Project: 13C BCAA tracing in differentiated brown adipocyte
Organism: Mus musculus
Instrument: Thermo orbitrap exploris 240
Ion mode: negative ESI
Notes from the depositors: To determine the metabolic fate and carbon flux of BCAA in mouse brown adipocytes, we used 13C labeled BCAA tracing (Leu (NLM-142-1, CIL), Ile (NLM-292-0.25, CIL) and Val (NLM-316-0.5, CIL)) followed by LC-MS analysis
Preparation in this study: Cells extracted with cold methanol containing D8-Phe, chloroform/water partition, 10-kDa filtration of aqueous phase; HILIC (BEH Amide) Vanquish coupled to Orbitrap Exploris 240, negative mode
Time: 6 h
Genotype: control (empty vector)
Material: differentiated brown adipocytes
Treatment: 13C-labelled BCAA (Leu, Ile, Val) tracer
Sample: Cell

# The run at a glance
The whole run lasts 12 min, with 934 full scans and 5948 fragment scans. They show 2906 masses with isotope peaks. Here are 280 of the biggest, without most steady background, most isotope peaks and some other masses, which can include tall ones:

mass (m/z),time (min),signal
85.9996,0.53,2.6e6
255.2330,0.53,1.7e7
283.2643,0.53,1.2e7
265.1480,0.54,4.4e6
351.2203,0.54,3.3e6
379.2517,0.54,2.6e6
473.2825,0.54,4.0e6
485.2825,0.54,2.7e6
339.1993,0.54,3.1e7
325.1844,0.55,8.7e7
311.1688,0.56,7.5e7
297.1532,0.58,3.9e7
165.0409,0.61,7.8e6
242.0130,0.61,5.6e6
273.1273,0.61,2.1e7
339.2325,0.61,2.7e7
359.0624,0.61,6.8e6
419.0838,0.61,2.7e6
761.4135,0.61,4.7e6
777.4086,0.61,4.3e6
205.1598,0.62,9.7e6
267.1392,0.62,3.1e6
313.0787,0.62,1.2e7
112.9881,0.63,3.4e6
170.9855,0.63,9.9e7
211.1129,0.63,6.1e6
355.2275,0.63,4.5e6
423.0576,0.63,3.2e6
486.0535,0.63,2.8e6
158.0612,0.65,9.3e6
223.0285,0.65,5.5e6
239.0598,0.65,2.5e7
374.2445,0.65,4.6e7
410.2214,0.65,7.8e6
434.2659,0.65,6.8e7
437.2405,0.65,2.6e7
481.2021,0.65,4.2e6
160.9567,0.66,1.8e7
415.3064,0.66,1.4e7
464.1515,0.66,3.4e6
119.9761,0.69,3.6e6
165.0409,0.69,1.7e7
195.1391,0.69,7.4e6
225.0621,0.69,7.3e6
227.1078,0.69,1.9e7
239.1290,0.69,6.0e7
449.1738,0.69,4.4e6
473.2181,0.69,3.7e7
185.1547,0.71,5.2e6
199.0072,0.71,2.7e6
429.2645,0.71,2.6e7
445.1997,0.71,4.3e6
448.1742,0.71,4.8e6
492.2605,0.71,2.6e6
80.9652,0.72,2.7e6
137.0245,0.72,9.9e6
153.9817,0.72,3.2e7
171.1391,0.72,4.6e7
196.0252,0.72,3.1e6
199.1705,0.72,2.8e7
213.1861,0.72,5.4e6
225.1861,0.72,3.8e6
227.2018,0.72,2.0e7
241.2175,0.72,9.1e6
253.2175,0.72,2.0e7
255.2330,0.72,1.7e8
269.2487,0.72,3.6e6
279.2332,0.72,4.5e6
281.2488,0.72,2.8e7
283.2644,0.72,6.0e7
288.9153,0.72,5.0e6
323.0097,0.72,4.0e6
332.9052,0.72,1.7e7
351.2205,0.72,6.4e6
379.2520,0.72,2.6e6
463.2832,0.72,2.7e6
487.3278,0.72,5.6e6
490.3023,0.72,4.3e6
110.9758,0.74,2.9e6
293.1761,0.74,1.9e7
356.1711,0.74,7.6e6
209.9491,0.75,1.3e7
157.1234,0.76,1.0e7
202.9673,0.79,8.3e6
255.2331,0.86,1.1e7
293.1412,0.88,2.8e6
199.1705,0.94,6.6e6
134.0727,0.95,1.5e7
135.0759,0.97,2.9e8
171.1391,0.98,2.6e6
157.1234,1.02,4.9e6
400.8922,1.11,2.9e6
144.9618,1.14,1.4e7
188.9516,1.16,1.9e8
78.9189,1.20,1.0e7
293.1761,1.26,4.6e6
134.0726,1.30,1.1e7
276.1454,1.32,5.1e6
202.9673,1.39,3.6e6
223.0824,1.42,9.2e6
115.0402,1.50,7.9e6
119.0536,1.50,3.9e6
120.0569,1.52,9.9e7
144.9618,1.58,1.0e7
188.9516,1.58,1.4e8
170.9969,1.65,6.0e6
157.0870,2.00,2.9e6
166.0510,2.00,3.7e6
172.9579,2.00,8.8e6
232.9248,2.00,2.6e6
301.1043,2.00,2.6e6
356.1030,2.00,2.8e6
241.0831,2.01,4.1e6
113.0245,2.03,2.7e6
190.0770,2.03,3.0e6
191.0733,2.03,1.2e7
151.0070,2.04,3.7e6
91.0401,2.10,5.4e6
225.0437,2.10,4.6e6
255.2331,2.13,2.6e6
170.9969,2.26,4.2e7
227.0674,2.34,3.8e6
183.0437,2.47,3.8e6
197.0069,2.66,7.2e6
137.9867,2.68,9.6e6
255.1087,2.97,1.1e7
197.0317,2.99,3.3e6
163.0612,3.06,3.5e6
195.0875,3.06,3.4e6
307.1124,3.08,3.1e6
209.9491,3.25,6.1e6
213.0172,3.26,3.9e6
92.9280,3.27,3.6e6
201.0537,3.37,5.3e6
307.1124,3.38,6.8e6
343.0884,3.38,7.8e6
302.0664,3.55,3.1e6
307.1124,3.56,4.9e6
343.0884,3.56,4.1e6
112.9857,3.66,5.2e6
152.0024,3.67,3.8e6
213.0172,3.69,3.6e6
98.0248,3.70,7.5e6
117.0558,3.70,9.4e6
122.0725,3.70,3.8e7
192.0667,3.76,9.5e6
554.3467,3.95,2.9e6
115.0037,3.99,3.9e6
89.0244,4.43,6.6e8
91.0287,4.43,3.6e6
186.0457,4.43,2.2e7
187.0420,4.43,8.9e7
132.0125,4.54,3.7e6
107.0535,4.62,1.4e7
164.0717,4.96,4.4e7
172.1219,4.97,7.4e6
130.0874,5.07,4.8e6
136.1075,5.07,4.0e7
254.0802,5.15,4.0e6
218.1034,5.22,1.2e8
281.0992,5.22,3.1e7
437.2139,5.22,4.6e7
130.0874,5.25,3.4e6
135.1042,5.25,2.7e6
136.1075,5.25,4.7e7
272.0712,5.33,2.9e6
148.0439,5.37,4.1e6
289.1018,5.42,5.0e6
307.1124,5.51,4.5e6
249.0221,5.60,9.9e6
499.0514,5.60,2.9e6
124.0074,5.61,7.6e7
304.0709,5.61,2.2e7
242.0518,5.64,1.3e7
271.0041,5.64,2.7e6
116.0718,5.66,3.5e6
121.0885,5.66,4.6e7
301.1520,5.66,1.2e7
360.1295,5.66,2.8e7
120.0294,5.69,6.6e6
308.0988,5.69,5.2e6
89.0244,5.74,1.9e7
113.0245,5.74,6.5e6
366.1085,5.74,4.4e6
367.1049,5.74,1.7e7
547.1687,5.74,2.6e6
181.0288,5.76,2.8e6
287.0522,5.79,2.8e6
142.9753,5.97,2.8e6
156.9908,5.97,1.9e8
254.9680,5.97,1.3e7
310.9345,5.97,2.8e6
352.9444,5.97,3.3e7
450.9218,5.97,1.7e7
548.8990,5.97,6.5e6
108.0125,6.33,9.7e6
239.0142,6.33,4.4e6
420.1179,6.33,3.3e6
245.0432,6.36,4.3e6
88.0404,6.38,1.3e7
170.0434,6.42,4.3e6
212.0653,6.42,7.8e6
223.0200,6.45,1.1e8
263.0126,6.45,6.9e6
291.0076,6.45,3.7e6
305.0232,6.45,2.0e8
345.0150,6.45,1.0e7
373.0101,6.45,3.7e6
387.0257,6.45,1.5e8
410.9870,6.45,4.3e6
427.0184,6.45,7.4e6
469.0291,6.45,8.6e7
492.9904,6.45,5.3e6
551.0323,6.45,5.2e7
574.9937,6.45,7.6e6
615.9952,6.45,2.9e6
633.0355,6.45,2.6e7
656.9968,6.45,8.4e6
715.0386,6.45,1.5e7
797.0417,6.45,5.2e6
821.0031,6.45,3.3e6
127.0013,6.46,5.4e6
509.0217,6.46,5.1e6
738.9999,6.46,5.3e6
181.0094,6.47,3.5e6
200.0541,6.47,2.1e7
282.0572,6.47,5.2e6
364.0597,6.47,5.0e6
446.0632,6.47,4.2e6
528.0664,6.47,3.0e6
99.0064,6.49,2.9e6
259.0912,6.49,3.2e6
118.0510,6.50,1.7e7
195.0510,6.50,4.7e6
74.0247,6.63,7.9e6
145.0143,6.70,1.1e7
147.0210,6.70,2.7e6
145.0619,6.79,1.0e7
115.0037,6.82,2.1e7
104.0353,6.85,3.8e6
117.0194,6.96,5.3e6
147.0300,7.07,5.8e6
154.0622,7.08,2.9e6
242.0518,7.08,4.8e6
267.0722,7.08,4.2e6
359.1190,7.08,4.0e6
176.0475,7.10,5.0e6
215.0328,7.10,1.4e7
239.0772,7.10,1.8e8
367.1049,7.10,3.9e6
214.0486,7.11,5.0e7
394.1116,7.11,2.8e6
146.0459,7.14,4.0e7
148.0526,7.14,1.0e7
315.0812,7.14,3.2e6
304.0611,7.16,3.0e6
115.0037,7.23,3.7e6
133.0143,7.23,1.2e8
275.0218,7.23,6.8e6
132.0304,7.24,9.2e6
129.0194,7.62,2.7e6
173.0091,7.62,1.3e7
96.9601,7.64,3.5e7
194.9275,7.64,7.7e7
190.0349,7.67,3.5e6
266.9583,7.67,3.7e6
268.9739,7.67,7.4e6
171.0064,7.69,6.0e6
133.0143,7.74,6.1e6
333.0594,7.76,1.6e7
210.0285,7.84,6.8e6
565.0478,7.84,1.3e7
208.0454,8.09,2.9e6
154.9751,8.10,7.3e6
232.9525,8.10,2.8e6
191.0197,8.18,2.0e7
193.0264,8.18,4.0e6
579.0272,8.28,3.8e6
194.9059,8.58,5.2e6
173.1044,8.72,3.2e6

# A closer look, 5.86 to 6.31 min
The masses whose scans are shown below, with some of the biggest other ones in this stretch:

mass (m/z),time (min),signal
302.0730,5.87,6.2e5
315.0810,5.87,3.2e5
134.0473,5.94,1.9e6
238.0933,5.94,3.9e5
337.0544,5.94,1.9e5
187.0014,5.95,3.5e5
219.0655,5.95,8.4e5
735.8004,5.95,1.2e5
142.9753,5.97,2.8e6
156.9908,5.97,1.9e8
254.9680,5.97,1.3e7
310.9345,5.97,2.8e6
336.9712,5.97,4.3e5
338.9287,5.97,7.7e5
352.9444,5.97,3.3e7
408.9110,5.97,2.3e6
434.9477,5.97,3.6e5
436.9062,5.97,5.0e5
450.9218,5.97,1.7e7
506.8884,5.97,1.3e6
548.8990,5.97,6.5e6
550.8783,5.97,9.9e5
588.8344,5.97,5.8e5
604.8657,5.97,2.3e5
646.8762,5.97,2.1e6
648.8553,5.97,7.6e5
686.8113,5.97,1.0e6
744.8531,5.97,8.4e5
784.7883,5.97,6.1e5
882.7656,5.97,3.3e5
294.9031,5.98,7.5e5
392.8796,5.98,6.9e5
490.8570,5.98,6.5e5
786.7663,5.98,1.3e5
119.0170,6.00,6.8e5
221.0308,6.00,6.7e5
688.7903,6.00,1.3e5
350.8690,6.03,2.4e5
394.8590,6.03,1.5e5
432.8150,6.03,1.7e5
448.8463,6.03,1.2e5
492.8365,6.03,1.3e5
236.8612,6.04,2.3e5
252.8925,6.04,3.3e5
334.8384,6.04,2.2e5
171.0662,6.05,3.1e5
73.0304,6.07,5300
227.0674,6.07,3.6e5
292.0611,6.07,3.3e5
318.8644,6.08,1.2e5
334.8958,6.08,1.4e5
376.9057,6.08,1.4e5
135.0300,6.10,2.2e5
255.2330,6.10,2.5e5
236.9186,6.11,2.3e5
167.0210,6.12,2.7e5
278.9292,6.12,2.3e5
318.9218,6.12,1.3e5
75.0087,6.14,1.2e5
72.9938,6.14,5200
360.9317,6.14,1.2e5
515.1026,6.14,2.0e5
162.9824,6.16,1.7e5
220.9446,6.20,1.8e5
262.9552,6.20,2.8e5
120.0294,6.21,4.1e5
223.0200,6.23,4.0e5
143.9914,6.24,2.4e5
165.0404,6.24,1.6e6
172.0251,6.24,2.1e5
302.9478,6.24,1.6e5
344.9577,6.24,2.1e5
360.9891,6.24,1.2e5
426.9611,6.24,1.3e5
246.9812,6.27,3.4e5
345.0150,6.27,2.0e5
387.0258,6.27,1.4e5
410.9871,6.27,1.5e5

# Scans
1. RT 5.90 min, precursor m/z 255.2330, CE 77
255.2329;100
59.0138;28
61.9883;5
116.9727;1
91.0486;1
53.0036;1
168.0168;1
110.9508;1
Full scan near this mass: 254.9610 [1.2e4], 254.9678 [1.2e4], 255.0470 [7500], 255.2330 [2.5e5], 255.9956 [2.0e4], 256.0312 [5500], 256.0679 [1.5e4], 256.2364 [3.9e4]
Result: The ion is C16H31O2-.
Peak assignments: m/z 53.0036 C3HO-; m/z 59.0138 C2H3O2- (loss of C14H28); m/z 255.2329 C16H31O2- precursor

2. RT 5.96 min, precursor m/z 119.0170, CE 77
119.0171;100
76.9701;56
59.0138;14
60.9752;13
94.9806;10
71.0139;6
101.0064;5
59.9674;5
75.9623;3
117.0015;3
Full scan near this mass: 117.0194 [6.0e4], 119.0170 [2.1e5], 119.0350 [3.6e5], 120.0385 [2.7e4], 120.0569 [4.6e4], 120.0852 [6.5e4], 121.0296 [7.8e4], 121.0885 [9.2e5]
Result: Likely inorganic or metal-containing ion. A better scan would help confirm this. The spectrum may be mixed.

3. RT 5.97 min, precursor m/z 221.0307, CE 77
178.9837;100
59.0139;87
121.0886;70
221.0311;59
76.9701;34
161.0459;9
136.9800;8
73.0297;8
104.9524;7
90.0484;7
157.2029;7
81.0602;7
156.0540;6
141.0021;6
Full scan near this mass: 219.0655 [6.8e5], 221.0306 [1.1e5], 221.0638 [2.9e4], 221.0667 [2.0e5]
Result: Likely inorganic or metal-containing ion. A better scan would help confirm this. The spectrum may be mixed.

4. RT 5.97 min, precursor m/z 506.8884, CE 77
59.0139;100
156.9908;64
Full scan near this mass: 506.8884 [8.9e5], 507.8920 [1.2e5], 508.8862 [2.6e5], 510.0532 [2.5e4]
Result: Reads as salt cluster ion (C4H6O13F6P2Na3-).

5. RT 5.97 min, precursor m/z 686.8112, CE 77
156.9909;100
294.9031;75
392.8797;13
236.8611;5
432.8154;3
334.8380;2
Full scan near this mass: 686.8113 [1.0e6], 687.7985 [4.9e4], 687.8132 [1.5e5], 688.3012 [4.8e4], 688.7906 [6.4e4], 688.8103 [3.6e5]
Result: Likely inorganic or metal-containing ion.

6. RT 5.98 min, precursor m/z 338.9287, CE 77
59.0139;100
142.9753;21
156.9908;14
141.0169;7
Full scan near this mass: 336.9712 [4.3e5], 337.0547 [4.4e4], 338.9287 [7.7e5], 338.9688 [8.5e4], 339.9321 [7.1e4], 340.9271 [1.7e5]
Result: Reads as salt cluster ion (C5H10O10PK2-).

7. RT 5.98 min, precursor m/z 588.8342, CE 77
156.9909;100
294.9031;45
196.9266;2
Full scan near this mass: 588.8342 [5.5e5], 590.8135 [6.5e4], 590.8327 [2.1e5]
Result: Reads as salt cluster ion (C8H7O14ClF3Na4K2-).

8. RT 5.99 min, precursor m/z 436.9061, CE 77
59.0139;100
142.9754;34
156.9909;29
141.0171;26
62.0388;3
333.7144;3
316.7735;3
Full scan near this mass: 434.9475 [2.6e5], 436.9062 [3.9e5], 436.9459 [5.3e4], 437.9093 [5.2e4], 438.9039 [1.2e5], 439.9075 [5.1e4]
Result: Reads as salt cluster ion (C5H7O14PNa5-).

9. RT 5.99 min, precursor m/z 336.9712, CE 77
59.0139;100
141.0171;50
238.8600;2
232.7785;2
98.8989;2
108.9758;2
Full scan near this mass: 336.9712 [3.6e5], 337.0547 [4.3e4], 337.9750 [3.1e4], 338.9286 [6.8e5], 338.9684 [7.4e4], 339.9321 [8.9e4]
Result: Reads as salt cluster ion (C6H12O10PNaK-).

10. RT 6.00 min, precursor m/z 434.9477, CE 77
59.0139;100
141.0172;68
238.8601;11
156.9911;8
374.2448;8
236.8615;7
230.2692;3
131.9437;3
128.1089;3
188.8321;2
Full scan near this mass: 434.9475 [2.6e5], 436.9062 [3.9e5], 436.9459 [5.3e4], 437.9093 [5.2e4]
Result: Reads as salt cluster ion (C8H15O12PNaK2-).

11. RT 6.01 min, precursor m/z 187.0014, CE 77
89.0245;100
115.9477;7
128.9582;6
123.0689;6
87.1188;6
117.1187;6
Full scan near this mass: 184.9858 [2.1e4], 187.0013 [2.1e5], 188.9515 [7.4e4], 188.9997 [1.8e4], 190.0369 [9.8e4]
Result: Tentative formulas, best first: C3H8O7P- 0.42. Precursor loses H3PO4 to 89.0245. Small ions: 89.0245 C3H5O3-.

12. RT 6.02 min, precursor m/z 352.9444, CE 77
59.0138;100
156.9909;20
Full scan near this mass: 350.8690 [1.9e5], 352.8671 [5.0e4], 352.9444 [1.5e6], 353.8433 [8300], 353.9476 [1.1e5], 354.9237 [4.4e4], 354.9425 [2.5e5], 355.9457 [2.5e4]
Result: Reads as salt cluster ion (C6H12O10PK2-).

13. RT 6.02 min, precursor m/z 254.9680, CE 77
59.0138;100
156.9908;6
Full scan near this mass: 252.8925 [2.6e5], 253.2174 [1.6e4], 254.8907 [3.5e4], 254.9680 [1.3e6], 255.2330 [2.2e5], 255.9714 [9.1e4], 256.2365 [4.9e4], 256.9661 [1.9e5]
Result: Reads as salt cluster ion (C6H9O6K2-). A better scan would help confirm this.

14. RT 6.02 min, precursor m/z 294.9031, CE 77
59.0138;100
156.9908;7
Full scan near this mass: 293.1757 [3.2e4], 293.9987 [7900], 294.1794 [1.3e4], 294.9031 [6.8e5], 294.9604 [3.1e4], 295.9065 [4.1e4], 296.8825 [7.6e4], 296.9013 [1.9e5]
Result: Reads as salt cluster ion (C4H6O8ClK2-). A better scan would help confirm this.

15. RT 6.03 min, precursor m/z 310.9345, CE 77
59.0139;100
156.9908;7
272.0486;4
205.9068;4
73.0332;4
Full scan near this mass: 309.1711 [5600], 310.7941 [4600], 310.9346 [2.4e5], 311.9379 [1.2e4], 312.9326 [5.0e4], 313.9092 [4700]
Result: Reads as salt cluster ion (C4H10O9PK2-). A better scan would help confirm this.

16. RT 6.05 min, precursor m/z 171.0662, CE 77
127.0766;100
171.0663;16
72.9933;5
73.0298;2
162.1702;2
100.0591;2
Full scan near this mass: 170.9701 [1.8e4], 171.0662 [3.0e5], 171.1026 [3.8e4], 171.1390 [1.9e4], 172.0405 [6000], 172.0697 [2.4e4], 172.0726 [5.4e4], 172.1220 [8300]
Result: Likely formula C8H12O4 ([M-H]-, ion C8H11O4-).
Peak assignments: m/z 72.9933 C2HO3- (loss of C6H10O); m/z 127.0766 C7H11O2- (loss of CO2); m/z 171.0663 C8H11O4- precursor

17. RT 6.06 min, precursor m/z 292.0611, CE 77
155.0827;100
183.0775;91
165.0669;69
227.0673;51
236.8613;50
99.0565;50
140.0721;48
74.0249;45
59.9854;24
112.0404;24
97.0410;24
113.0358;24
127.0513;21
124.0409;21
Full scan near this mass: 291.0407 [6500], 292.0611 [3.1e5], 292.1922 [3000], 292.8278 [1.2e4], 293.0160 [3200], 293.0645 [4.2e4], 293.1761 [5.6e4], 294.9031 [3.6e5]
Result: Best ion formula, uncertain: C9H14N3O6S-.
Peak assignments: m/z 74.0249 C2H4NO2-; m/z 97.0410 C4H5N2O- (loss of C5H9NO5S); m/z 99.0565 C4H7N2O- (loss of C5H7NO5S); m/z 112.0404 C5H6NO2- (loss of C4H8N2O4S); m/z 113.0358 C4H5N2O2- (loss of C5H9NO4S); m/z 124.0409 C6H6NO2- (loss of C3H8N2O4S); m/z 127.0513 C5H7N2O2- (loss of C4H7NO4S); m/z 140.0721 C7H10NO2- (loss of C2H4N2O4S); m/z 155.0827 C7H11N2O2- (loss of C2H3NO4S); m/z 165.0669 C8H9N2O2- (loss of CH5NO4S); m/z 183.0775 C8H11N2O3- (loss of CH3NO3S); m/z 227.0673 C9H11N2O5- (loss of H3NOS)

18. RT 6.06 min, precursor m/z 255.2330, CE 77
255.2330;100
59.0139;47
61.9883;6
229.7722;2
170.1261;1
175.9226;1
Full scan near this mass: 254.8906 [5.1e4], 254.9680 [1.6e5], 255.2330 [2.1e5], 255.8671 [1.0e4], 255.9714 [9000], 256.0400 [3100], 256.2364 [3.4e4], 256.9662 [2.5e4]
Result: The ion is C16H31O2-.
Peak assignments: m/z 59.0139 C2H3O2- (loss of C14H28); m/z 255.2330 C16H31O2- precursor

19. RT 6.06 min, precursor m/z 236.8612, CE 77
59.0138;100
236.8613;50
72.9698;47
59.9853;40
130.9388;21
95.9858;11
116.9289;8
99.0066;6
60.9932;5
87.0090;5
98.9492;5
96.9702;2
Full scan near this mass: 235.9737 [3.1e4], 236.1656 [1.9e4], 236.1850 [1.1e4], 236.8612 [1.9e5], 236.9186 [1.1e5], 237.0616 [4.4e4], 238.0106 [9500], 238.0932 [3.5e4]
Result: Likely inorganic or metal-containing ion. The spectrum may be mixed.

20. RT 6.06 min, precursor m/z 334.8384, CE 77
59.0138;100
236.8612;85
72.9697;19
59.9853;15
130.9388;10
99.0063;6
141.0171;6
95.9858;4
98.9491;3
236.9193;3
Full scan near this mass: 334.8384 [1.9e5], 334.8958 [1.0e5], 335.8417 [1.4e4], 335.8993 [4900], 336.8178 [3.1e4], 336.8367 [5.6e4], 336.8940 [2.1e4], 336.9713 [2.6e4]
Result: Likely inorganic or metal-containing ion.

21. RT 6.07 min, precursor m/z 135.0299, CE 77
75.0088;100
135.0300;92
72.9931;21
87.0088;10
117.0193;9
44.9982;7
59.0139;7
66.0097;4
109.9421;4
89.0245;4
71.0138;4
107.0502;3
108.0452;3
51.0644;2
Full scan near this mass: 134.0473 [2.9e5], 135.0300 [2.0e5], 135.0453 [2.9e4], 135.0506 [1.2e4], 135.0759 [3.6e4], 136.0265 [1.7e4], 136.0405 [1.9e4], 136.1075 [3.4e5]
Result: Putatively Threonic acid (C4H8O5, [M-H]-): O=C(O)C(O)C(O)CO. (Organooxygen compounds).
Peak assignments: m/z 59.0139 C2H3O2- acetate or sugar cross-ring ion; m/z 71.0138 C3H3O2- (loss of CH2O2 + H2O); m/z 72.9931 C2HO3- (loss of C2H6O2); m/z 75.0088 C2H3O3- (loss of C2H4O2); m/z 87.0088 C3H3O3- (loss of CH4O2); m/z 89.0245 C3H5O3- (loss of CH2O2); m/z 117.0193 C4H5O4- (loss of H2O); m/z 135.0300 C4H7O5- precursor

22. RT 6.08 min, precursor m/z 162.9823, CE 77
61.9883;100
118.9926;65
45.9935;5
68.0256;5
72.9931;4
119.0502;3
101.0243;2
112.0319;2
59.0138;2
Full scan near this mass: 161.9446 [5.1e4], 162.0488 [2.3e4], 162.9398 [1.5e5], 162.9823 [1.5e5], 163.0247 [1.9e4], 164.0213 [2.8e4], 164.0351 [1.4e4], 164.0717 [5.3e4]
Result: Best ion formula, uncertain: C3F5O2-. This spectrum alone may not be enough to confirm it. Much of the strong signal is not assigned to this ion. The spectrum may be mixed.

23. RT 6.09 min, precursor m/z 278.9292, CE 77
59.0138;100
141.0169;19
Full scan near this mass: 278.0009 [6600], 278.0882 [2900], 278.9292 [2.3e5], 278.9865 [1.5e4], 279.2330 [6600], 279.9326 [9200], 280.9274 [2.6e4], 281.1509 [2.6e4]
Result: Reads as salt cluster ion (C4H6O8ClNaK-).

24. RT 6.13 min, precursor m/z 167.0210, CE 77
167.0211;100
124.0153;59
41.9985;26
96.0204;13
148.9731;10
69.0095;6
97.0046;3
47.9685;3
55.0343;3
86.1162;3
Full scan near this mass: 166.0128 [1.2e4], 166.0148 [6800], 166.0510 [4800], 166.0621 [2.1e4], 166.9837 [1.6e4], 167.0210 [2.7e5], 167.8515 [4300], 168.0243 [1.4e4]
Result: Putatively Uric acid (C5H4N4O3, [M-H]-): Oc1nc(O)c2nc(O)[nH]c2n1. Compound class: Organoheterocyclic compounds > Imidazopyrimidines.
Peak assignments: m/z 41.9985 CNO- (loss of C4H3N3O2); m/z 69.0095 C2HN2O- (loss of C3H2N2O2); m/z 96.0204 C3H2N3O- (loss of C2HNO2); m/z 97.0046 C3HN2O2- (loss of C2H2N2O); m/z 124.0153 C4H2N3O2- (loss of HNCO); m/z 167.0211 C5H3N4O3- precursor

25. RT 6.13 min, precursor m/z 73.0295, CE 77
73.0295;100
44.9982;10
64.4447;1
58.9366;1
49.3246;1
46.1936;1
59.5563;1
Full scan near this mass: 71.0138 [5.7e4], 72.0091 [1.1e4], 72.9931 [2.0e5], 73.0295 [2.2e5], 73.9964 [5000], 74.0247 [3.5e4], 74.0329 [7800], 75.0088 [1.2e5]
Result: The ion is C3H5O2-. A better scan would help confirm this.
Peak assignments: m/z 44.9982 CHO2- (loss of C2H4); m/z 73.0295 C3H5O2- precursor
Ranked candidates for C3H6O2 [M-H]-: 0.29 propionate, CCC(=O)O; 0.71 something else

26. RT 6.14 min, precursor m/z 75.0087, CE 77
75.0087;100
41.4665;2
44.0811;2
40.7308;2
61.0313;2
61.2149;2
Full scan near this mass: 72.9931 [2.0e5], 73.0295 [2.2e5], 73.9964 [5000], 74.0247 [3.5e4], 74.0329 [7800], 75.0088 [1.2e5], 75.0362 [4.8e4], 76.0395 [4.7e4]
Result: The ion is C2H3O3-. A better scan would help confirm this.

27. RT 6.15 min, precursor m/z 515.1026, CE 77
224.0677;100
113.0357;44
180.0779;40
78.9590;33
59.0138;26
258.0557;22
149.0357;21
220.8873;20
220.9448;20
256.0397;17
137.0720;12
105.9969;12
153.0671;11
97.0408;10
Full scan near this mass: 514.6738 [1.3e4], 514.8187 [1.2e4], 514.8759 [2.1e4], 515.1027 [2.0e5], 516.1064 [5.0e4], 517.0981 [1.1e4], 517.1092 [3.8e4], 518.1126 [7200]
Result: Best ion formula, uncertain: C18H23N6O8S2-.
Peak assignments: m/z 59.0138 C2H3O2-; m/z 97.0408 C4H5N2O-; m/z 105.9969 C2H4NO2S-; m/z 113.0357 C4H5N2O2-; m/z 137.0720 C7H9N2O-; m/z 149.0357 C7H5N2O2-; m/z 153.0671 C7H9N2O2-; m/z 180.0779 C8H10N3O2-; m/z 224.0677 C9H10N3O4-

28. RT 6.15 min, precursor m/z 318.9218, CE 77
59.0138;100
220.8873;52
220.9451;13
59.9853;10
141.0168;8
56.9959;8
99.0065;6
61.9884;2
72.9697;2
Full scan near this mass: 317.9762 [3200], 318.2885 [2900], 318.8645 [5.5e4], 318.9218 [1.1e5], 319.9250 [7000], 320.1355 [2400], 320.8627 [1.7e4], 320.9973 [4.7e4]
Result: Precursor loses H3PO4 to 220.9451. Small ions: 59.0138 C2H3O2-.

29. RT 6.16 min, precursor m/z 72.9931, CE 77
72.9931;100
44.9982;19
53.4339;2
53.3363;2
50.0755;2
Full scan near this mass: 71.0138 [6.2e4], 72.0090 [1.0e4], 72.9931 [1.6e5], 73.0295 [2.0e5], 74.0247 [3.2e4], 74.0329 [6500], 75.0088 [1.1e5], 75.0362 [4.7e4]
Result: The ion is C2HO3-. Possibly formed in the source. The spectrum may be mixed.
Peak assignments: m/z 44.9982 CHO2- (loss of CO); m/z 72.9931 C2HO3- precursor

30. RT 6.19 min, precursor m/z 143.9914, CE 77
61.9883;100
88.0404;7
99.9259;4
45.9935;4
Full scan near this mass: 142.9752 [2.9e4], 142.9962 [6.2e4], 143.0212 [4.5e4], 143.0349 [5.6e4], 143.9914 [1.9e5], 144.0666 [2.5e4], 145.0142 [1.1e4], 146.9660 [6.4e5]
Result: Reads as salt cluster ion (C2H3NO5Na-). A better scan would help confirm this.

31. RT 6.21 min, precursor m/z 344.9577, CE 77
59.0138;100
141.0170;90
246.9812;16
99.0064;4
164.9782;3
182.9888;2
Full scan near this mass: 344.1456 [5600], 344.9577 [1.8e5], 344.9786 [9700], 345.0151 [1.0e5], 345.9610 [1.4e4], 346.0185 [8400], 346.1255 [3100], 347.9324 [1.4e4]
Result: Precursor loses H3PO4 to 246.9812. Small ions: 59.0138 C2H3O2-.

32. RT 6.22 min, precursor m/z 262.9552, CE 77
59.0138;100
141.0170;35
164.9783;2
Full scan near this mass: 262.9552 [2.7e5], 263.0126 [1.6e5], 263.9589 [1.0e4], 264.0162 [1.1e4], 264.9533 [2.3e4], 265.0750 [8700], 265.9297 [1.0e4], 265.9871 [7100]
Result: Reads as salt cluster ion (C4H6O8ClNa2-).

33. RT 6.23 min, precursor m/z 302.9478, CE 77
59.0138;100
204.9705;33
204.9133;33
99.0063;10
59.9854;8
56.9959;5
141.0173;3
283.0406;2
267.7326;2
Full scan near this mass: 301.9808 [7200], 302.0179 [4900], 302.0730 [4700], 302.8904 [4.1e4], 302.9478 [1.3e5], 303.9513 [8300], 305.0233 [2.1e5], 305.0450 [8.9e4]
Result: Precursor loses H3PO4 to 204.9705. Small ions: 59.0138 C2H3O2-.

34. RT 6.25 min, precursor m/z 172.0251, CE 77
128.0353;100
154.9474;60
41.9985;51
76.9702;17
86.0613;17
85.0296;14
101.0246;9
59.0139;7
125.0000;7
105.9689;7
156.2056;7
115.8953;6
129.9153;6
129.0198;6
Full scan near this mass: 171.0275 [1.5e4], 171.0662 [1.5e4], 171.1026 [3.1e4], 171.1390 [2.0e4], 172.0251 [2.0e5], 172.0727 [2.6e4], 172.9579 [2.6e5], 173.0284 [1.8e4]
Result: Likely formula C6H7NO5 ([M-H]-, ion C6H6NO5-).
Peak assignments: m/z 41.9985 CNO- (loss of C5H6O4); m/z 59.0139 C2H3O2- (loss of C4H3NO3); m/z 85.0296 C4H5O2- (loss of C2HNO3); m/z 101.0246 C4H5O3- (loss of C2HNO2); m/z 128.0353 C5H6NO3- (loss of CO2); m/z 129.0198 C5H5O4- (loss of HNCO)

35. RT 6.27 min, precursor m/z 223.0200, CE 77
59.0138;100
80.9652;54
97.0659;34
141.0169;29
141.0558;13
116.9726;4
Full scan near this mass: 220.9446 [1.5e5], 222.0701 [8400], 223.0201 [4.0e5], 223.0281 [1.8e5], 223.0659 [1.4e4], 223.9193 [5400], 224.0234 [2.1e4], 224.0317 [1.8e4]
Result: Reads as salt cluster ion (C6H9O6Na2-).

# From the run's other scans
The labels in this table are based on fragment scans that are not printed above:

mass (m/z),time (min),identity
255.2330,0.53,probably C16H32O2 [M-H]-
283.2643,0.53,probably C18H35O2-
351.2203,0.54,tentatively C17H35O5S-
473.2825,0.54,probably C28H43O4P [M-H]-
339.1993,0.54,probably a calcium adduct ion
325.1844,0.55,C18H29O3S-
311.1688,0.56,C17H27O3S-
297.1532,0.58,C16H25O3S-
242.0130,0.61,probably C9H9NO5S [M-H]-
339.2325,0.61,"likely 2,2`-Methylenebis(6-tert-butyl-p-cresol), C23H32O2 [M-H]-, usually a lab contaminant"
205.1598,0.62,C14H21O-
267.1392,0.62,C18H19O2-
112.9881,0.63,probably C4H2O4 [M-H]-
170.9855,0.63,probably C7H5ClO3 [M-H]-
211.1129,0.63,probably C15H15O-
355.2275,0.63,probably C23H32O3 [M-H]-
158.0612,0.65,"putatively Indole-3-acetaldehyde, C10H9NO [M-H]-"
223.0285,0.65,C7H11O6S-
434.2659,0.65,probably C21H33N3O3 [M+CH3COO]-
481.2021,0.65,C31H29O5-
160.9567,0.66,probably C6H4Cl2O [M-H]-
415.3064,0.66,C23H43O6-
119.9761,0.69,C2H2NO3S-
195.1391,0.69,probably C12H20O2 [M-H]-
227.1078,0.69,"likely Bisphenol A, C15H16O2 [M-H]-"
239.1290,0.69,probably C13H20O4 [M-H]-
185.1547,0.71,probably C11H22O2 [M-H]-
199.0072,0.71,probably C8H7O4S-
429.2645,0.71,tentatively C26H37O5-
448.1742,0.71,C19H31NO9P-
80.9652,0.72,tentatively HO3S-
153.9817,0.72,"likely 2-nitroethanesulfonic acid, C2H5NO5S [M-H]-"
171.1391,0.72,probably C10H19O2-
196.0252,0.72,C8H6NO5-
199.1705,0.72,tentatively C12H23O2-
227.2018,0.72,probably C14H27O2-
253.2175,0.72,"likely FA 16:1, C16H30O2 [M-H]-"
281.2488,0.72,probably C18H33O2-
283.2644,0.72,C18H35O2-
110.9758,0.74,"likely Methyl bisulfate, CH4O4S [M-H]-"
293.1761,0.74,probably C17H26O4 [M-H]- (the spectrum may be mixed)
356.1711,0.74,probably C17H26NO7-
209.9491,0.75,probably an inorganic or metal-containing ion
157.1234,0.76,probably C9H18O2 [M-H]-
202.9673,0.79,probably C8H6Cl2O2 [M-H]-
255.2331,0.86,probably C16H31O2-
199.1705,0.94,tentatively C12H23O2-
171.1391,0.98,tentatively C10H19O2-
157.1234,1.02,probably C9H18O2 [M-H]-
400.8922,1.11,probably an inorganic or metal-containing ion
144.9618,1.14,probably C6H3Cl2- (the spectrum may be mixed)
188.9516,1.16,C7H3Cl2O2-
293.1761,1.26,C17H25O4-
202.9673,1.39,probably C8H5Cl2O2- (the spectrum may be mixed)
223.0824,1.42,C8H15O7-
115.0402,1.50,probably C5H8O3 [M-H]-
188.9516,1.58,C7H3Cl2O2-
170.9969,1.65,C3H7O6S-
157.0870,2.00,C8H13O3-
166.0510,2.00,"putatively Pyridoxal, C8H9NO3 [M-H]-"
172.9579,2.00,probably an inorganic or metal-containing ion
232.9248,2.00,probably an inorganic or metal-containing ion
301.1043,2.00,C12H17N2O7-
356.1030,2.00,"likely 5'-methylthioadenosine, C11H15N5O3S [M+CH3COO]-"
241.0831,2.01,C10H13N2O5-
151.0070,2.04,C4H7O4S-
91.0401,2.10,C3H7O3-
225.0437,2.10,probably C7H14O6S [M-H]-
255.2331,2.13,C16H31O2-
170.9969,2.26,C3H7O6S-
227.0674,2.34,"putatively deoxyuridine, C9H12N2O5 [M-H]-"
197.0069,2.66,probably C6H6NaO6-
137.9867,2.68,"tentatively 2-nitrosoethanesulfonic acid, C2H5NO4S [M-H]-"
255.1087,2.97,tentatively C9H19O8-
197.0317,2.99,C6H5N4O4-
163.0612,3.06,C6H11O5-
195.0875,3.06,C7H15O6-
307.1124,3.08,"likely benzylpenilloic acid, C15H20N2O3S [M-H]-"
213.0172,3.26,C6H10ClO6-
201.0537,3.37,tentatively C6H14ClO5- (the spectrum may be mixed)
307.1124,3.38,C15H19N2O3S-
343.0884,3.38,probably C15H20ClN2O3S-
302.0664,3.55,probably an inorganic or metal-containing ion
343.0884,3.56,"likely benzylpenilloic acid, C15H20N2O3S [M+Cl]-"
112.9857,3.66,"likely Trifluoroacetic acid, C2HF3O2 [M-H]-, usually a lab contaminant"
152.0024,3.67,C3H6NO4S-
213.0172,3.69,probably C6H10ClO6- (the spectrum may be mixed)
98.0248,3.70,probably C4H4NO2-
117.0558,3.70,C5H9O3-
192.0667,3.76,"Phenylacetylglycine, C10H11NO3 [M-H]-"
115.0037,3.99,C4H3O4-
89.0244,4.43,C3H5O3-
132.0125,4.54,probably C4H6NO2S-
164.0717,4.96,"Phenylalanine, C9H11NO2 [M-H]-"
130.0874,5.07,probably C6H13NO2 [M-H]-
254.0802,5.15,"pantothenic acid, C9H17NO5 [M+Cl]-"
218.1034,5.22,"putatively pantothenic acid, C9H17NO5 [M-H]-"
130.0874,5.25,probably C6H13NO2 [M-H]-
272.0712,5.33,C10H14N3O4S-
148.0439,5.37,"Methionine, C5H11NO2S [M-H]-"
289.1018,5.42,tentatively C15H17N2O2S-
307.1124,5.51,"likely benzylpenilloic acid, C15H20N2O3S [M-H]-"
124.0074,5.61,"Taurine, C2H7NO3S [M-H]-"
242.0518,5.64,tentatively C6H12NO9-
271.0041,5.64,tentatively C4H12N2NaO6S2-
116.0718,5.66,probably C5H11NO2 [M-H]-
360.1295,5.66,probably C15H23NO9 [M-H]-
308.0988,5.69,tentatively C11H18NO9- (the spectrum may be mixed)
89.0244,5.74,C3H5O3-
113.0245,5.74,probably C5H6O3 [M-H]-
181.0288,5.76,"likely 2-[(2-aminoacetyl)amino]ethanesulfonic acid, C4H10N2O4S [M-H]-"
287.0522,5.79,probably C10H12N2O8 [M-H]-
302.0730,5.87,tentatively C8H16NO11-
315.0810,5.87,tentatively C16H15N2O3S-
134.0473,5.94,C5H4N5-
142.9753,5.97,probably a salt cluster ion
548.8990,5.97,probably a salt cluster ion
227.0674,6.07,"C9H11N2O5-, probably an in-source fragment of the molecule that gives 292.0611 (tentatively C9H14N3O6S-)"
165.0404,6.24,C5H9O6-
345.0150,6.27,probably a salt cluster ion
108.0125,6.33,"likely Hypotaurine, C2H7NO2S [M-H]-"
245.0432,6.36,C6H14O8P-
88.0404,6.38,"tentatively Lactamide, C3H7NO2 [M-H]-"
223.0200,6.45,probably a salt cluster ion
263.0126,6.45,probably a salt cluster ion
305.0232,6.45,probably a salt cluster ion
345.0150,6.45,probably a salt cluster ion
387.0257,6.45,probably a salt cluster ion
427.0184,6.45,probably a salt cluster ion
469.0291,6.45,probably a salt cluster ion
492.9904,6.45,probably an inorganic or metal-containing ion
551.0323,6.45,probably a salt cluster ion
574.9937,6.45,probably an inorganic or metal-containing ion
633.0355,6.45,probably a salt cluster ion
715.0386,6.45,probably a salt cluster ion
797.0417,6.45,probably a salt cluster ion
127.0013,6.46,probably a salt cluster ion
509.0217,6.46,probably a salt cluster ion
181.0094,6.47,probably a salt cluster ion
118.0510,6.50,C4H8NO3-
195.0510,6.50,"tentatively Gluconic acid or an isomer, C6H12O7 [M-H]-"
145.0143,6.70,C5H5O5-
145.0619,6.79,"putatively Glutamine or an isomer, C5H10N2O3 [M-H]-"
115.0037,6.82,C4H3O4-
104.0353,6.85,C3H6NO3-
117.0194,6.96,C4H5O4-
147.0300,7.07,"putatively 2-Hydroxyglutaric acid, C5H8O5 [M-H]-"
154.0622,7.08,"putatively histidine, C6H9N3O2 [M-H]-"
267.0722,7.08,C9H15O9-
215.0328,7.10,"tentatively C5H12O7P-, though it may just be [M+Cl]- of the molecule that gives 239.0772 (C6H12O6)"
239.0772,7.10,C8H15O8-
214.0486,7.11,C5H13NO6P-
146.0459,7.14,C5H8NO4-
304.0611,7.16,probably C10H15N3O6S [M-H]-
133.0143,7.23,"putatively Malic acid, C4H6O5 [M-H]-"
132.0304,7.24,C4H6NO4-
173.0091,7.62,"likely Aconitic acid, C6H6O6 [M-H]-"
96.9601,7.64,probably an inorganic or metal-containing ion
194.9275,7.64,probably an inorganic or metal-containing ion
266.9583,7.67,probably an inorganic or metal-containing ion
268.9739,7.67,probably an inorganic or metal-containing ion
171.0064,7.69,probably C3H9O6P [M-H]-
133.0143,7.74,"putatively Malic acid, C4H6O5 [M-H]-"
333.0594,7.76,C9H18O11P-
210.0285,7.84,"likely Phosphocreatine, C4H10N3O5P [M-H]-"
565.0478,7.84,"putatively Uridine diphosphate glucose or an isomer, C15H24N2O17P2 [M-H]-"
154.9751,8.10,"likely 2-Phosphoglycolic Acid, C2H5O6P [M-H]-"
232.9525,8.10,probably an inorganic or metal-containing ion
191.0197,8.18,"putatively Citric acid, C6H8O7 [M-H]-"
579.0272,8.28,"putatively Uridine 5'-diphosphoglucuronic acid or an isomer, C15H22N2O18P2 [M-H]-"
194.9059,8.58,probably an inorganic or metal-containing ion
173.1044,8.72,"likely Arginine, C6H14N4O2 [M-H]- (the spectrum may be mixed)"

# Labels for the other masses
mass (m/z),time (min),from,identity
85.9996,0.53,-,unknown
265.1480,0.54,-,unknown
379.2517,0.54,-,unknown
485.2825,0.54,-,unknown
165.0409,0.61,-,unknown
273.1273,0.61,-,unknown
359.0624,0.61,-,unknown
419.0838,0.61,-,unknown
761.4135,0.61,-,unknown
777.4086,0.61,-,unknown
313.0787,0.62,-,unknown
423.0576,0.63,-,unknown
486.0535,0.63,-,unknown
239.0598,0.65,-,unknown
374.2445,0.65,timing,probably [M-H]- of the molecule that gives 434.2659 (C21H33N3O3)
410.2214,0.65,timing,probably [M+Cl]- of the molecule that gives 434.2659 (C21H33N3O3)
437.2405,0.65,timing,probably [M+NO3]- of the molecule that gives 434.2659 (C21H33N3O3)
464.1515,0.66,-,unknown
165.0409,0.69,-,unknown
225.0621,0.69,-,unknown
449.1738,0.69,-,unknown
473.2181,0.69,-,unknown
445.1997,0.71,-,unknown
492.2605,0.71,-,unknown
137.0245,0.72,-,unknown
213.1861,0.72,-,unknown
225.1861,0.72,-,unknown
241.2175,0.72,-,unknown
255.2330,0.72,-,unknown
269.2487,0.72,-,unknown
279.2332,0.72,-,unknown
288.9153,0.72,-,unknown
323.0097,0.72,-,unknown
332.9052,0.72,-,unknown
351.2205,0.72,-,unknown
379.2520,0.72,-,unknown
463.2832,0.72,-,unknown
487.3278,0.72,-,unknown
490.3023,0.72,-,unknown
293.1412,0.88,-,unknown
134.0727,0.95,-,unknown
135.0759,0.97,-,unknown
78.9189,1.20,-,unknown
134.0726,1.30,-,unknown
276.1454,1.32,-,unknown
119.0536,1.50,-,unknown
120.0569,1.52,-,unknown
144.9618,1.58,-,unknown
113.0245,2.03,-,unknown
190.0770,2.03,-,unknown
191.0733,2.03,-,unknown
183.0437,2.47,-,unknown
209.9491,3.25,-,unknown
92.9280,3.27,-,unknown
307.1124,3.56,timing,probably [M-H]- of the molecule that gives 343.0884 (likely benzylpenilloic acid)
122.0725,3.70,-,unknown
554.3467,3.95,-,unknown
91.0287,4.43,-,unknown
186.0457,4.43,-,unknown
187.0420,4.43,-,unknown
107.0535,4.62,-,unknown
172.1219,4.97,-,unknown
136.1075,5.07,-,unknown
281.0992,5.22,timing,probably [M+NO3]- of the molecule that gives 218.1034 (putatively pantothenic acid)
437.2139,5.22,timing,probably [2M-H]- of the molecule that gives 218.1034 (putatively pantothenic acid)
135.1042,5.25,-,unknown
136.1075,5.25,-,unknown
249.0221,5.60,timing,probably [2M-H]- of the molecule that gives 124.0074 (Taurine)
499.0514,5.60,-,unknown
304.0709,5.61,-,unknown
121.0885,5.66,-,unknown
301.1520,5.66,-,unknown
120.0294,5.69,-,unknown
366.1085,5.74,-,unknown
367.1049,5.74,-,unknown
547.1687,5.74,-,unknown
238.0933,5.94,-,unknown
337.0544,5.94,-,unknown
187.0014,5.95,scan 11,unknown
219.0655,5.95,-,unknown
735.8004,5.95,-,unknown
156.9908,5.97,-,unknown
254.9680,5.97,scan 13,probably a salt cluster ion
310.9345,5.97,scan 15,probably a salt cluster ion
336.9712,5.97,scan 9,probably a salt cluster ion
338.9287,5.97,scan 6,probably a salt cluster ion
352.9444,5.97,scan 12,probably a salt cluster ion
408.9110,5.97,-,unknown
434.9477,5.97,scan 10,probably a salt cluster ion
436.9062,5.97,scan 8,probably a salt cluster ion
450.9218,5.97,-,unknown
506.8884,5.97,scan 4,probably a salt cluster ion
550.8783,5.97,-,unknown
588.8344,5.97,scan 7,probably a salt cluster ion
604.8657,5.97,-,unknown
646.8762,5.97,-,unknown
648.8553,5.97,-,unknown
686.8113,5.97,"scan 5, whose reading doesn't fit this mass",unknown
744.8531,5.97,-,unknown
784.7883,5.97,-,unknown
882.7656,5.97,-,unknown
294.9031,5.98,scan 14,probably a salt cluster ion
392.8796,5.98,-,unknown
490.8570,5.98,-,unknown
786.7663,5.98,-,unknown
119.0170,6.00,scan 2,probably an inorganic or metal-containing ion
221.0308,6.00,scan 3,probably an inorganic or metal-containing ion
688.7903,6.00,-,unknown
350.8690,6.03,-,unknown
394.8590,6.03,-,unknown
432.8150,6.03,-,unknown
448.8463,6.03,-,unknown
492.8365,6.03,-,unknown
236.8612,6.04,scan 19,probably an inorganic or metal-containing ion
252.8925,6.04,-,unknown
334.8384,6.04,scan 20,probably an inorganic or metal-containing ion
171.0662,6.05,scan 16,probably C8H12O4 [M-H]-
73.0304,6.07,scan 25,probably C3H5O2-
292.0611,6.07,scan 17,tentatively C9H14N3O6S-
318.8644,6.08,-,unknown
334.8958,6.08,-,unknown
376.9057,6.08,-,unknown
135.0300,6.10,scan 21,"putatively Threonic acid, C4H8O5 [M-H]-"
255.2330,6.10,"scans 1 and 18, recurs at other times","C16H31O2- (perhaps background, or a peak's tail)"
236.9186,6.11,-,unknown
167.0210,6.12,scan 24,"putatively Uric acid, C5H4N4O3 [M-H]-"
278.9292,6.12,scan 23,probably a salt cluster ion
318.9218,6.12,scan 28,unknown
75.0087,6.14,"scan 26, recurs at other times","probably C2H3O3- (perhaps background, or a peak's tail)"
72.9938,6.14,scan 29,C2HO3- (the spectrum may be mixed)
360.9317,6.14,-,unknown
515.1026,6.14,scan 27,tentatively C18H23N6O8S2-
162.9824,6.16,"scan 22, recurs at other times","tentatively C3F5O2- (the spectrum may be mixed) (perhaps background, or a peak's tail)"
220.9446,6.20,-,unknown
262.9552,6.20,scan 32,probably a salt cluster ion
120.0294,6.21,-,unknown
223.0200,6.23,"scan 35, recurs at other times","probably a salt cluster ion (perhaps background, or a peak's tail)"
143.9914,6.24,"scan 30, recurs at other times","probably a salt cluster ion (perhaps background, or a peak's tail)"
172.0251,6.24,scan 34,probably C6H7NO5 [M-H]-
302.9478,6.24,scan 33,unknown
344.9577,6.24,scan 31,unknown
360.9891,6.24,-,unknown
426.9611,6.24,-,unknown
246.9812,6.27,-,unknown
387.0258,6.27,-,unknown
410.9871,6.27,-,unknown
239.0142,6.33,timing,probably [2M+Na-2H]- of the molecule that gives 108.0125 (likely Hypotaurine)
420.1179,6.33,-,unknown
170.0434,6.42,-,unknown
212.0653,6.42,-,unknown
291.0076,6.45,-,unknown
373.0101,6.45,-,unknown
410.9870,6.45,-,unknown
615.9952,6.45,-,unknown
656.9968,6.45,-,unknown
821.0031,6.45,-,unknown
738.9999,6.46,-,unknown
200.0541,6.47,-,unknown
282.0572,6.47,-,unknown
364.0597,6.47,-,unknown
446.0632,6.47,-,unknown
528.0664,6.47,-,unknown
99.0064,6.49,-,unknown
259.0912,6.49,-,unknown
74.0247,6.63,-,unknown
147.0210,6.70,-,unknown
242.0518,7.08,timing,probably [M+NO3]- of the molecule that gives 239.0772 (C6H12O6)
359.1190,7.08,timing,probably [2M-H]- of the molecule that gives 239.0772 (C6H12O6)
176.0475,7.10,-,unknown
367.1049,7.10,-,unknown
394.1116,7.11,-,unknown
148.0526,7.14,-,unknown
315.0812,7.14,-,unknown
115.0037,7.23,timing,probably [M-H-H2O]- of the molecule that gives 133.0143 (putatively Malic acid)
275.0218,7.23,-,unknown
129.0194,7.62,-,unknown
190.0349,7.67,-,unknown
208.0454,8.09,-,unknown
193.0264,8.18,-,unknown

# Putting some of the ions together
- At 0.65 min, 4 masses probably come from one molecule, C21H33N3O3: 434.2659 [M+CH3COO]-, 374.2445 [M-H]-, 410.2214 [M+Cl]- and 437.2405 [M+NO3]-.
- At 3.56 min, 2 masses probably come from one molecule, likely benzylpenilloic acid (C15H20N2O3S): 343.0884 [M+Cl]- and 307.1124 [M-H]-.
- At 5.22 min, 3 masses probably come from one molecule, putatively pantothenic acid (C9H17NO5): 218.1034 [M-H]-, 281.0992 [M+NO3]- and 437.2139 [2M-H]-.
- At 5.61 min, 2 masses probably come from one molecule, Taurine (C2H7NO3S): 124.0074 [M-H]- and 249.0221 [2M-H]-.
- At 6.33 min, 2 masses probably come from one molecule, likely Hypotaurine (C2H7NO2S): 108.0125 [M-H]- and 239.0142 [2M+Na-2H]-.
- At 7.10 min, 3 masses probably come from one molecule, C6H12O6: 239.0772 [M+CH3COO]-, 242.0518 [M+NO3]- and 359.1190 [2M-H]-.
- At 7.23 min, 2 masses probably come from one molecule, putatively Malic acid (C4H6O5): 133.0143 [M-H]- and 115.0037 [M-H-H2O]-.